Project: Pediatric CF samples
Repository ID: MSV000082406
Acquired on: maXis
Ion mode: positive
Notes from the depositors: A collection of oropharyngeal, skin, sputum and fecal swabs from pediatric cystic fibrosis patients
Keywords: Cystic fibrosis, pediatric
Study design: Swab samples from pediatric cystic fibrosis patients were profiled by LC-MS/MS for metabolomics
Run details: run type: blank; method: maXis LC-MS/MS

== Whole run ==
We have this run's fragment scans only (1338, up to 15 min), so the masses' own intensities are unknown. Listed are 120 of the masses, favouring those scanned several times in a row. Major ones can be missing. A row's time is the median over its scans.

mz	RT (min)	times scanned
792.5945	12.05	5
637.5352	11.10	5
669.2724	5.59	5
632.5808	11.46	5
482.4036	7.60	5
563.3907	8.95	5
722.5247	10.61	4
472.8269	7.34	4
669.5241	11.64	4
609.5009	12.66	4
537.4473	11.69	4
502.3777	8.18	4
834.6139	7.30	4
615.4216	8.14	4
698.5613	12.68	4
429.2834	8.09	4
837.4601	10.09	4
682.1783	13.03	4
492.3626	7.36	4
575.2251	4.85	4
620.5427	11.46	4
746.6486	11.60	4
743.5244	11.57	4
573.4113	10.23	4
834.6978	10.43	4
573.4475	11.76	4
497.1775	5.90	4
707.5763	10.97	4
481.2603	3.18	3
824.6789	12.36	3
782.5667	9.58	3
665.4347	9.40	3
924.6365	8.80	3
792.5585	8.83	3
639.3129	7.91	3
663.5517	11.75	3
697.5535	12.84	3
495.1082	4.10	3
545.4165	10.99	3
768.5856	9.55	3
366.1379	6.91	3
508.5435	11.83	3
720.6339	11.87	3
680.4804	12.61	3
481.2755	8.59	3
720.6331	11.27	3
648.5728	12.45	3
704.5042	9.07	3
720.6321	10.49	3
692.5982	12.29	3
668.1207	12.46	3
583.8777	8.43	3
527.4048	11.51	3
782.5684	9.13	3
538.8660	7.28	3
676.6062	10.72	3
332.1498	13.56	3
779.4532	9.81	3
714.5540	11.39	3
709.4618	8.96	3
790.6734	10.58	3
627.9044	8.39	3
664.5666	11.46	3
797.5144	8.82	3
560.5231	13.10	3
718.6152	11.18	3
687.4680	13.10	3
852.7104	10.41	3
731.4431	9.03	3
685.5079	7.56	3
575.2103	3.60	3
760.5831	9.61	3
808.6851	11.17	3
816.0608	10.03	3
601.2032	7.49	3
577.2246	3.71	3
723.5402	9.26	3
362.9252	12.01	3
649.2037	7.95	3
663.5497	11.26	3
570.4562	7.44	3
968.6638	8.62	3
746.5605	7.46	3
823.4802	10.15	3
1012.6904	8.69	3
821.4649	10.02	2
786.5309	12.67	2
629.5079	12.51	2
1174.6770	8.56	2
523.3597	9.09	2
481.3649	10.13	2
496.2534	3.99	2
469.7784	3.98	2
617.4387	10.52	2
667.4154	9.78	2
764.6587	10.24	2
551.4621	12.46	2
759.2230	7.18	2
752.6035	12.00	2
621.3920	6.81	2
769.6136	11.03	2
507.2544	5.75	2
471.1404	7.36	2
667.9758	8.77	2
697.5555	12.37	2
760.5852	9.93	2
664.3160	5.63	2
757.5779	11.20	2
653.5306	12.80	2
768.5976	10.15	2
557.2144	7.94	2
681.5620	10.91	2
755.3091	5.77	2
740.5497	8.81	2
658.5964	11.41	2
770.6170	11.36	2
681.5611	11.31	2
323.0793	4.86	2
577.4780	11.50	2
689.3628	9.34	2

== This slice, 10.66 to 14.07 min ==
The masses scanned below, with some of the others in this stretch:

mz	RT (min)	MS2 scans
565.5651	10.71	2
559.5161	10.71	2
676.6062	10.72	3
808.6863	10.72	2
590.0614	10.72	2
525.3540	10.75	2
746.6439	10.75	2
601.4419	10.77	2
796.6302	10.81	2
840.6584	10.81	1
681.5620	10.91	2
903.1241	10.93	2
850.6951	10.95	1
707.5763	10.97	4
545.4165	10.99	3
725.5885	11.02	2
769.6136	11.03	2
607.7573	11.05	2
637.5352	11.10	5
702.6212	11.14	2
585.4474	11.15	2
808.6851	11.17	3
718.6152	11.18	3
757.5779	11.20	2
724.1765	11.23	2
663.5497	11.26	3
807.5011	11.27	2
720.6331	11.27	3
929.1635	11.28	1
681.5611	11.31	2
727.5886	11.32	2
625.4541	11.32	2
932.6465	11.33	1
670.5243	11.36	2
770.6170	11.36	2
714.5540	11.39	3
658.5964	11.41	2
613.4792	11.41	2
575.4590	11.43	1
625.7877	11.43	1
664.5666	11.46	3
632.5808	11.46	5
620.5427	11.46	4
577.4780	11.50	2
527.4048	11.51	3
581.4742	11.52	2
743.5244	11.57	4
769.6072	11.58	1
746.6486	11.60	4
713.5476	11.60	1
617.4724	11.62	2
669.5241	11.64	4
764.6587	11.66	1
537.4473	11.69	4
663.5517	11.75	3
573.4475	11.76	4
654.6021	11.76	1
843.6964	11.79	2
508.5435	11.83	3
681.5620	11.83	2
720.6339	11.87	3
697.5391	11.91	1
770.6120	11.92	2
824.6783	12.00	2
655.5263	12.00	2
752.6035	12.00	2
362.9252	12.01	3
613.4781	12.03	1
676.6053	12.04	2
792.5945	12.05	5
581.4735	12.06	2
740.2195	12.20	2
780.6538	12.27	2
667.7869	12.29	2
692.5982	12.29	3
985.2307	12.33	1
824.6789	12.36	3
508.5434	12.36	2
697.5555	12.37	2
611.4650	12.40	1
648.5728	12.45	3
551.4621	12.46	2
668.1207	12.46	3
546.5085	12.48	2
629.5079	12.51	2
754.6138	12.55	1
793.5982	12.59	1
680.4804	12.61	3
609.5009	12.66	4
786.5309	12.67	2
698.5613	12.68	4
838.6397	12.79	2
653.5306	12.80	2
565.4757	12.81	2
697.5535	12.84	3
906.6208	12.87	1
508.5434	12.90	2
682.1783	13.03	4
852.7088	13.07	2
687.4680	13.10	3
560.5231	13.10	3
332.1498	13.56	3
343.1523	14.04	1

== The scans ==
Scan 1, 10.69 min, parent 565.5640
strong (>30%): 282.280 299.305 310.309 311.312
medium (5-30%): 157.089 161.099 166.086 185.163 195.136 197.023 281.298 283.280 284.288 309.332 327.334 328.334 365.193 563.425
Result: C36H73N2O2+; most likely C36H72N2O2 as [M+H]+. No structure assigned.
Chance of each structure for C36H72N2O2 [M+H]+: 0.20 N-[2-(hexadecanoylamino)ethyl]octadecanamide, CCCCCCCCCCCCCCCCCC(=O)NCCNC(=O)CCCCCCCCCCCCCCC; 0.08 N-[4-(hexadecanoylamino)butyl]hexadecanamide, CCCCCCCCCCCCCCCC(=O)NCCCCNC(=O)CCCCCCCCCCCCCCC; 0.72 none of these
Peak assignments: m/z 282.280 C18H36NO+; m/z 299.305 C18H39N2O+; m/z 310.309 C20H40NO+

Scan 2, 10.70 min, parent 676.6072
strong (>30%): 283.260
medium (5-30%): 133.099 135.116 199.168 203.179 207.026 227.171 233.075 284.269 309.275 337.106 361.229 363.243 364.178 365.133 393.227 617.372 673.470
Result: Low-mass fragments fit 135.116 C10H15+.

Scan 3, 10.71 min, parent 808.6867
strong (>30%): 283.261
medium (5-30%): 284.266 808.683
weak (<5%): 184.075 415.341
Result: [M+NH4]+ of C45H90O10; a weak lead is CCCCCCCCCCCCCCCC(=O)OCCOCCOCCOCCOCCOCCOCCOCCOCCCCCCCCCCCCC or something close to it. A better scan would help confirm this.
Peak assignments: m/z 283.261 C18H35O2+; m/z 808.683 precursor

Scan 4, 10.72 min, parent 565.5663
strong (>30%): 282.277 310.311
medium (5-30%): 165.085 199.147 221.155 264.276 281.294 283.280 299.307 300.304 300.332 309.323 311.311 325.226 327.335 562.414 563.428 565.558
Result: Ion formula probably C36H73N2O2+.

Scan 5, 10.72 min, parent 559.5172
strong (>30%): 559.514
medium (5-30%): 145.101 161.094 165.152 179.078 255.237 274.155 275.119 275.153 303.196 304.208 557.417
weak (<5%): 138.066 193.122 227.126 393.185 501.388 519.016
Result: Ion formula C34H68N2NaO2+; adduct and structure open. This ion alone may not settle the call.

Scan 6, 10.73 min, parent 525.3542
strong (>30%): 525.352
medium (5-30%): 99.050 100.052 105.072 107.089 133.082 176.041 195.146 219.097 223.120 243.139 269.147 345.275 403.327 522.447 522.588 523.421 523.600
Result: Ion formula probably C31H50NaO5+. A better scan would help confirm this.

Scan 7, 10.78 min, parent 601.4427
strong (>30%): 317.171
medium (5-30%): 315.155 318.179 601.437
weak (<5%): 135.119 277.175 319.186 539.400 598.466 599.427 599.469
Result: Ion formula probably C37H61O6+. A better scan would help confirm this. Much of the strong signal is not assigned to this ion.

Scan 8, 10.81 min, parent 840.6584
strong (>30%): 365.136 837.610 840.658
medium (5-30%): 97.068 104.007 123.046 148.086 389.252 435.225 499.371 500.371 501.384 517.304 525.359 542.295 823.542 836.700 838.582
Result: Low-mass fragments fit 148.086 C8H10N3+.

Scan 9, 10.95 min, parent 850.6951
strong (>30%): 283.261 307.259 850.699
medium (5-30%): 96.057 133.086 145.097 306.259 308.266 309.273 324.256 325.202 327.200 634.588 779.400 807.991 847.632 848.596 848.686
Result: Low-mass fragments fit 145.097 C6H13N2O2+, 133.086 C6H13O3+. Often a marker: 133.086 (polyethylene glycol unit); isomers are possible.

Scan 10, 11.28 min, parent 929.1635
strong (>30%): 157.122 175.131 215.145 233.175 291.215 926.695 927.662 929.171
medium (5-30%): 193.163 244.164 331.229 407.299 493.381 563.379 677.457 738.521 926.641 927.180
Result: Low-mass fragments fit 157.122 C9H17O2+.

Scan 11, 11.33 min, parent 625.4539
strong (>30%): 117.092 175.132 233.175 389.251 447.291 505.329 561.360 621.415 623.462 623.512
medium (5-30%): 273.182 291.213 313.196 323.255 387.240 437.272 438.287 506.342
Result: Unassigned.

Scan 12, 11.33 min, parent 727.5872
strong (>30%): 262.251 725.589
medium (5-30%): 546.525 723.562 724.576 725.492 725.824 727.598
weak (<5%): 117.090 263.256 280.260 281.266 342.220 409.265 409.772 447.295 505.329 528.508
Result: Ion formula probably C42H80NO8+. The selected precursor is its M+1 isotope peak.

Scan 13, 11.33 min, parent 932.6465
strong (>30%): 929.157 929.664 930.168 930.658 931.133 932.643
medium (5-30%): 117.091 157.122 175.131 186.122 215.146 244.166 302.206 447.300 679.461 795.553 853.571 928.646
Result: Low-mass fragments fit 157.122 C9H17O2+, 117.091 C6H13O2+.

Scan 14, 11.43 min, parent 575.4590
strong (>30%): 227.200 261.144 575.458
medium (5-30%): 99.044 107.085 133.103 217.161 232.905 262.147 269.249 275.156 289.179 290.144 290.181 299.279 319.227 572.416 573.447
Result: Low-mass fragments fit 107.085 C8H11+, 99.044 C5H7O2+.

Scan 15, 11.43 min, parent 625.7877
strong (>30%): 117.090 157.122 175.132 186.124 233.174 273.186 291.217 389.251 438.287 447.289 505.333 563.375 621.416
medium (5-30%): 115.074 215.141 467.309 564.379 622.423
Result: Low-mass fragments fit 157.122 C9H17O2+.

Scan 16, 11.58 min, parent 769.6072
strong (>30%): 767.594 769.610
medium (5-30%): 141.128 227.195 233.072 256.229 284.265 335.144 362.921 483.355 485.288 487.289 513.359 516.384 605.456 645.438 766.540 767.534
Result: Unassigned.

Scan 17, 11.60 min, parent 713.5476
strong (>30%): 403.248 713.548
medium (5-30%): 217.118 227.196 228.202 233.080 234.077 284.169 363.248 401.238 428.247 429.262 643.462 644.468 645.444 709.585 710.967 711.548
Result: Unassigned.

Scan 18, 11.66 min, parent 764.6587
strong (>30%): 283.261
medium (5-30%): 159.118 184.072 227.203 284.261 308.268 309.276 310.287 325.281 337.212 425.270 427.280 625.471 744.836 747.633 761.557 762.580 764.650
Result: Losses from the precursor: NH3 to 747.633.

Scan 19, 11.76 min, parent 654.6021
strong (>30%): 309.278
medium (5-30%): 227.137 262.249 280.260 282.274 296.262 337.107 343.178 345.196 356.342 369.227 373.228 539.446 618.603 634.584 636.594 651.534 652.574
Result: Tentatively the lipid Cer 40:1;O4 (C40H79NO5, [M+H]+).

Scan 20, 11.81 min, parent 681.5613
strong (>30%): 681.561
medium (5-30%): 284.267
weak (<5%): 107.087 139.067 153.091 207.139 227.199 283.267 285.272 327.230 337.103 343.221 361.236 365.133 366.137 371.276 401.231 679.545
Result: Low-mass fragments fit 153.091 C9H13O2+.

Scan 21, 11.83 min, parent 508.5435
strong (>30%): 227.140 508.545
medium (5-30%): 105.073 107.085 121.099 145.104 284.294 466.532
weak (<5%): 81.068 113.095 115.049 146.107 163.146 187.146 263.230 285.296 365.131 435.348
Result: Losses from the precursor: C2H2O to 466.532. Low-mass fragments fit 115.049 C4H7N2O2+, 107.085 C8H11+.

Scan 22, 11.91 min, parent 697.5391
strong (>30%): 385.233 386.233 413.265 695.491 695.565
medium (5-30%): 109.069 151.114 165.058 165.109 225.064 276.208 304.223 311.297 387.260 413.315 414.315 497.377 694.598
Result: Ion formula probably C44H73O6+. A better scan would help confirm this. Much of the strong signal is not assigned to this ion.

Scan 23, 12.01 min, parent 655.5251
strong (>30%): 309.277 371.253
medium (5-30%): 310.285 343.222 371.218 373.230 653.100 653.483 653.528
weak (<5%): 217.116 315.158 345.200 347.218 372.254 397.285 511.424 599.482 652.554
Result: Ion formula probably C42H71O5+. A better scan would help confirm this.
Peak assignments: m/z 309.277 C20H37O2+

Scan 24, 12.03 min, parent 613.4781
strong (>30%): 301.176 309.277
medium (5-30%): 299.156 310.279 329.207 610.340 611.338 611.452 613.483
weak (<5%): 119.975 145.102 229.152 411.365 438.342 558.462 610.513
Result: Ion formula probably C39H65O5+. A better scan would help confirm this.
Peak assignments: m/z 309.277 C20H37O2+; m/z 613.483 precursor

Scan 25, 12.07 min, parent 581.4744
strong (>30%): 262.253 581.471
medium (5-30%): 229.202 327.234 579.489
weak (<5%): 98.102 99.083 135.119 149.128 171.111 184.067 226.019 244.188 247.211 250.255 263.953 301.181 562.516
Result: Ion formula probably C33H66NaO6+. This ion alone may not settle the call.

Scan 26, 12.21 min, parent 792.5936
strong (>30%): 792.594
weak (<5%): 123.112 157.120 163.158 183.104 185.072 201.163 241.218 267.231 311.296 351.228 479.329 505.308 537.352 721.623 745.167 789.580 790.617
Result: Ion formula probably C44H83NNaO9+. This ion alone may not settle the call.

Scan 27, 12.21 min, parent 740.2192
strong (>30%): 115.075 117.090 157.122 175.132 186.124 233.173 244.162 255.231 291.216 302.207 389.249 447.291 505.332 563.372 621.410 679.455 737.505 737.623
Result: Low-mass fragments fit 157.122 C9H17O2+, 115.075 C6H11O2+.

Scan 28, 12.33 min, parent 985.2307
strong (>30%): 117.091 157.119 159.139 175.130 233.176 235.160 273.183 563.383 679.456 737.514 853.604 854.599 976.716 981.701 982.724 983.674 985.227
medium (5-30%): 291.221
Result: Low-mass fragments fit 117.091 C6H13O2+.

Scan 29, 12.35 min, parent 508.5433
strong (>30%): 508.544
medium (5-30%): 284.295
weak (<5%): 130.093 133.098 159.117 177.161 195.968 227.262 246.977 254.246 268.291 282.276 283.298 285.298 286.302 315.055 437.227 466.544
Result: Ion formula probably C34H70NO+.
Chance of each structure for C34H69NO [M+H]+: 0.38 N-hexadecyloctadecanamide, CCCCCCCCCCCCCCCCCC(=O)NCCCCCCCCCCCCCCCC; 0.62 none of these
Peak assignments: m/z 254.246 C16H32NO+; m/z 283.298 C19H39O+; m/z 284.295 C18H38NO+; m/z 508.544 precursor

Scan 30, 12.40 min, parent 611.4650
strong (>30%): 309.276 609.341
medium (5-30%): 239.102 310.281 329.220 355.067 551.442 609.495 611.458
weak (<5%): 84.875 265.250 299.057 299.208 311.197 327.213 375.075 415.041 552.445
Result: Ion formula probably C39H63O5+. A better scan would help confirm this.
Peak assignments: m/z 309.276 C20H37O2+; m/z 551.442 C37H59O3+; m/z 611.458 precursor

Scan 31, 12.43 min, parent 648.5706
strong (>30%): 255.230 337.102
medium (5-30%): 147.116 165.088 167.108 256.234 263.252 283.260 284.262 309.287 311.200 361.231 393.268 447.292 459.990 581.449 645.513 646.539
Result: Low-mass fragments fit 147.116 C11H15+.

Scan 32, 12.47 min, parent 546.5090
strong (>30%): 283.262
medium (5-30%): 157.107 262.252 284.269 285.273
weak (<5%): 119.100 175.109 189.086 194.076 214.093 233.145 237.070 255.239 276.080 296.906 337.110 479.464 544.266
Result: C32H68NO5+; most likely C32H64O5 as [M+NH4]+. No structure assigned. Likely class: Fatty Acyls. A better scan would help confirm this.
Chance of each structure for C32H64O5 [M+NH4]+: 0.38 2-[2-(2-decoxyethoxy)ethoxy]ethyl hexadecanoate, CCCCCCCCCCCCCCCC(=O)OCCOCCOCCOCCCCCCCCCC; 0.62 none of these
Peak assignments: m/z 262.252 C18H32N+; m/z 283.262 C18H35O2+

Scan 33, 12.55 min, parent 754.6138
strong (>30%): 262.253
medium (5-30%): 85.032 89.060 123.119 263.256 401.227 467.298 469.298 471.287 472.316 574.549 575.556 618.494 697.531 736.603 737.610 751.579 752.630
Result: Ion formula probably C44H84NO8+. A better scan would help confirm this.

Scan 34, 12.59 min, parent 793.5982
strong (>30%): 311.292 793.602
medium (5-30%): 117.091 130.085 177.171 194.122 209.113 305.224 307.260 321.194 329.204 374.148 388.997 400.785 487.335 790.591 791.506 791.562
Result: Low-mass fragments fit 117.091 C6H13O2+.

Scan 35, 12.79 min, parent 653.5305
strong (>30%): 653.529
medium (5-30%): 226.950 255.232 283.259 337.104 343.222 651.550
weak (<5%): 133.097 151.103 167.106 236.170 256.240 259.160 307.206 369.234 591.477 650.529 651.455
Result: Low-mass fragments fit 133.097 C5H13N2O2+.

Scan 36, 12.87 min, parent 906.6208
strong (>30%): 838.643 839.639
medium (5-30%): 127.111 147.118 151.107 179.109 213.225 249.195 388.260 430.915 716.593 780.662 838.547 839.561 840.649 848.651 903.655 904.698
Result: Low-mass fragments fit 151.107 C5H15N2O3+, 127.111 C8H15O+.

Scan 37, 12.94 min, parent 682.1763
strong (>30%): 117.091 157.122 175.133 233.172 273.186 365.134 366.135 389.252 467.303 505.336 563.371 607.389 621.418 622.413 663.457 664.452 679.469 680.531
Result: Low-mass fragments fit 157.122 C9H17O2+, 117.091 C6H13O2+.

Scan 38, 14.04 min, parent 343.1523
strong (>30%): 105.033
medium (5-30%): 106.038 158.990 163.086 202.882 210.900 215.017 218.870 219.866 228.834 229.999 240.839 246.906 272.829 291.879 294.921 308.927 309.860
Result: Ion formula probably C20H23O5+.
Peak assignments: m/z 105.033 C7H5O+

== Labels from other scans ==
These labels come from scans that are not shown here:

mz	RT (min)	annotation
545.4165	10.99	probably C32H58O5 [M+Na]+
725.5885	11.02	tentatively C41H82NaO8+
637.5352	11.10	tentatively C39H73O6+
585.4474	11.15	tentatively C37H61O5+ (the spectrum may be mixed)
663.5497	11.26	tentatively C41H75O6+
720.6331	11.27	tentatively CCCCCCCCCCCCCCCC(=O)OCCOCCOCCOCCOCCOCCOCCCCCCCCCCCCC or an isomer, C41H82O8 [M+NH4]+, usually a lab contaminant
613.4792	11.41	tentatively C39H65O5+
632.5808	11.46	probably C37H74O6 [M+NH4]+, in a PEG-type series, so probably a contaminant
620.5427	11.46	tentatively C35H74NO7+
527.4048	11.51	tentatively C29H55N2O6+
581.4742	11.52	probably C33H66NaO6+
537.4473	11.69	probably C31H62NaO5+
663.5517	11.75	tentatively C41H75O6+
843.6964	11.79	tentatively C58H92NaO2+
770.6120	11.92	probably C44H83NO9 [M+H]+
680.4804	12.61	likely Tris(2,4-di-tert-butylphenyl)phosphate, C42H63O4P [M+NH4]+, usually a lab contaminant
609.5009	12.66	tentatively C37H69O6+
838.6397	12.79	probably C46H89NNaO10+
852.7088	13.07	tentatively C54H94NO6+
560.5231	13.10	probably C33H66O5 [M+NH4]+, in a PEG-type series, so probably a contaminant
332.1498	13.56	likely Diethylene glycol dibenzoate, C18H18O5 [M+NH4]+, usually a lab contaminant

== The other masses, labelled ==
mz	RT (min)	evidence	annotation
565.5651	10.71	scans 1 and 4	probably C36H72N2O2 [M+H]+
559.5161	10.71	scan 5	probably C34H68N2NaO2+
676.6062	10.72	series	likely a PEG-type polymer or detergent, in a series 44.026 Da apart in neutral mass
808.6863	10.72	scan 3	tentatively CCCCCCCCCCCCCCCC(=O)OCCOCCOCCOCCOCCOCCOCCOCCOCCCCCCCCCCCCC or an isomer, C45H90O10 [M+NH4]+, usually a lab contaminant
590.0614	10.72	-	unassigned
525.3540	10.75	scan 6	tentatively C31H50NaO5+
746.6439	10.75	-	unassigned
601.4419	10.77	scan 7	tentatively C37H61O6+ (the spectrum may be mixed)
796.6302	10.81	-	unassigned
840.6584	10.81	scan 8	unassigned
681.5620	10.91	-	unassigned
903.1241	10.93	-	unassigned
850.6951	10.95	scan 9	unassigned
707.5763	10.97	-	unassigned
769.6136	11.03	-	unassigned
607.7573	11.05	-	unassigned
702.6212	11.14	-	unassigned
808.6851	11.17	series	likely a PEG-type polymer or detergent, in a series 44.026 Da apart in neutral mass
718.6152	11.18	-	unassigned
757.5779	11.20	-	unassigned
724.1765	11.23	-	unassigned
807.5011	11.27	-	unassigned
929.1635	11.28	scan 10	unassigned
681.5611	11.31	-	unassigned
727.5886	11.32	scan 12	perhaps an isotope peak of C42H80NO8+
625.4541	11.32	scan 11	unassigned
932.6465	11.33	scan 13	unassigned
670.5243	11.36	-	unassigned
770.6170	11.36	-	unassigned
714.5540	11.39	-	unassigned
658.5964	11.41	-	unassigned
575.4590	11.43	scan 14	unassigned
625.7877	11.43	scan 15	unassigned
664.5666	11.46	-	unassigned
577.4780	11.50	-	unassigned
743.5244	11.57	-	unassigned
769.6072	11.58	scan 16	unassigned
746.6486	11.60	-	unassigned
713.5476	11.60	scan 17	unassigned
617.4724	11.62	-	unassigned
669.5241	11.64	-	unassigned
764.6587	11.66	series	likely a PEG-type polymer or detergent, in a series 44.026 Da apart in neutral mass
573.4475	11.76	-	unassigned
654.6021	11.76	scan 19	tentatively Cer 40:1;O4, C40H79NO5 [M+H]+
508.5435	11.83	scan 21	unassigned
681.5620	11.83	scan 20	unassigned
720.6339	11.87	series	likely a PEG-type polymer or detergent, in a series 44.026 Da apart in neutral mass
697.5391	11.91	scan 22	tentatively C44H73O6+ (the spectrum may be mixed)
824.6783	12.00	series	likely a PEG-type polymer or detergent, in a series 44.026 Da apart in neutral mass
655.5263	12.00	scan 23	tentatively C42H71O5+
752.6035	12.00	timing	probably [M+H-H2O]+ of the molecule that gives 770.6120 (C44H83NO9)
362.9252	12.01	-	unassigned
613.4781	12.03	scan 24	tentatively C39H65O5+
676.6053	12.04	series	likely a PEG-type polymer or detergent, in a series 44.026 Da apart in neutral mass
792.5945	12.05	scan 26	tentatively C44H83NNaO9+
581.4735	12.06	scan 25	tentatively C33H66NaO6+
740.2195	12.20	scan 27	unassigned
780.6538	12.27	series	likely a PEG-type polymer or detergent, in a series 44.026 Da apart in neutral mass
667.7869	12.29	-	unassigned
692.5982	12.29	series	likely a PEG-type polymer or detergent, in a series 44.026 Da apart in neutral mass
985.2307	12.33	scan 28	unassigned
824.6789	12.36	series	likely a PEG-type polymer or detergent, in a series 44.026 Da apart in neutral mass
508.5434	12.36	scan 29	tentatively C34H70NO+
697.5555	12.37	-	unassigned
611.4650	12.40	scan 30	tentatively C39H63O5+
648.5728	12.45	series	likely a PEG-type polymer or detergent, in a series 44.026 Da apart in neutral mass
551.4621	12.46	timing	probably [M+Na]+ of the molecule that gives 546.5085 (C32H64O5)
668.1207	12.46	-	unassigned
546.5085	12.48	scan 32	probably C32H64O5 [M+NH4]+
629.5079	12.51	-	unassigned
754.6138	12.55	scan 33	tentatively C44H84NO8+
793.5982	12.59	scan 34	unassigned
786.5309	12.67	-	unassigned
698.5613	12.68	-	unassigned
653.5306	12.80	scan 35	unassigned
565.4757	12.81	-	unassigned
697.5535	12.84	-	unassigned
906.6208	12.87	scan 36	unassigned
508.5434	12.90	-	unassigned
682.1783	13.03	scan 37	unassigned
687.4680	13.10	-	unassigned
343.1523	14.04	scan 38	tentatively C20H23O5+

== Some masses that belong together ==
- At 11.92 min, 2 masses probably come from one molecule, C44H83NO9: 770.6120 [M+H]+ and 752.6035 [M+H-H2O]+.
- At 12.48 min, 2 masses probably come from one molecule, C32H64O5: 546.5085 [M+NH4]+ and 551.4621 [M+Na]+.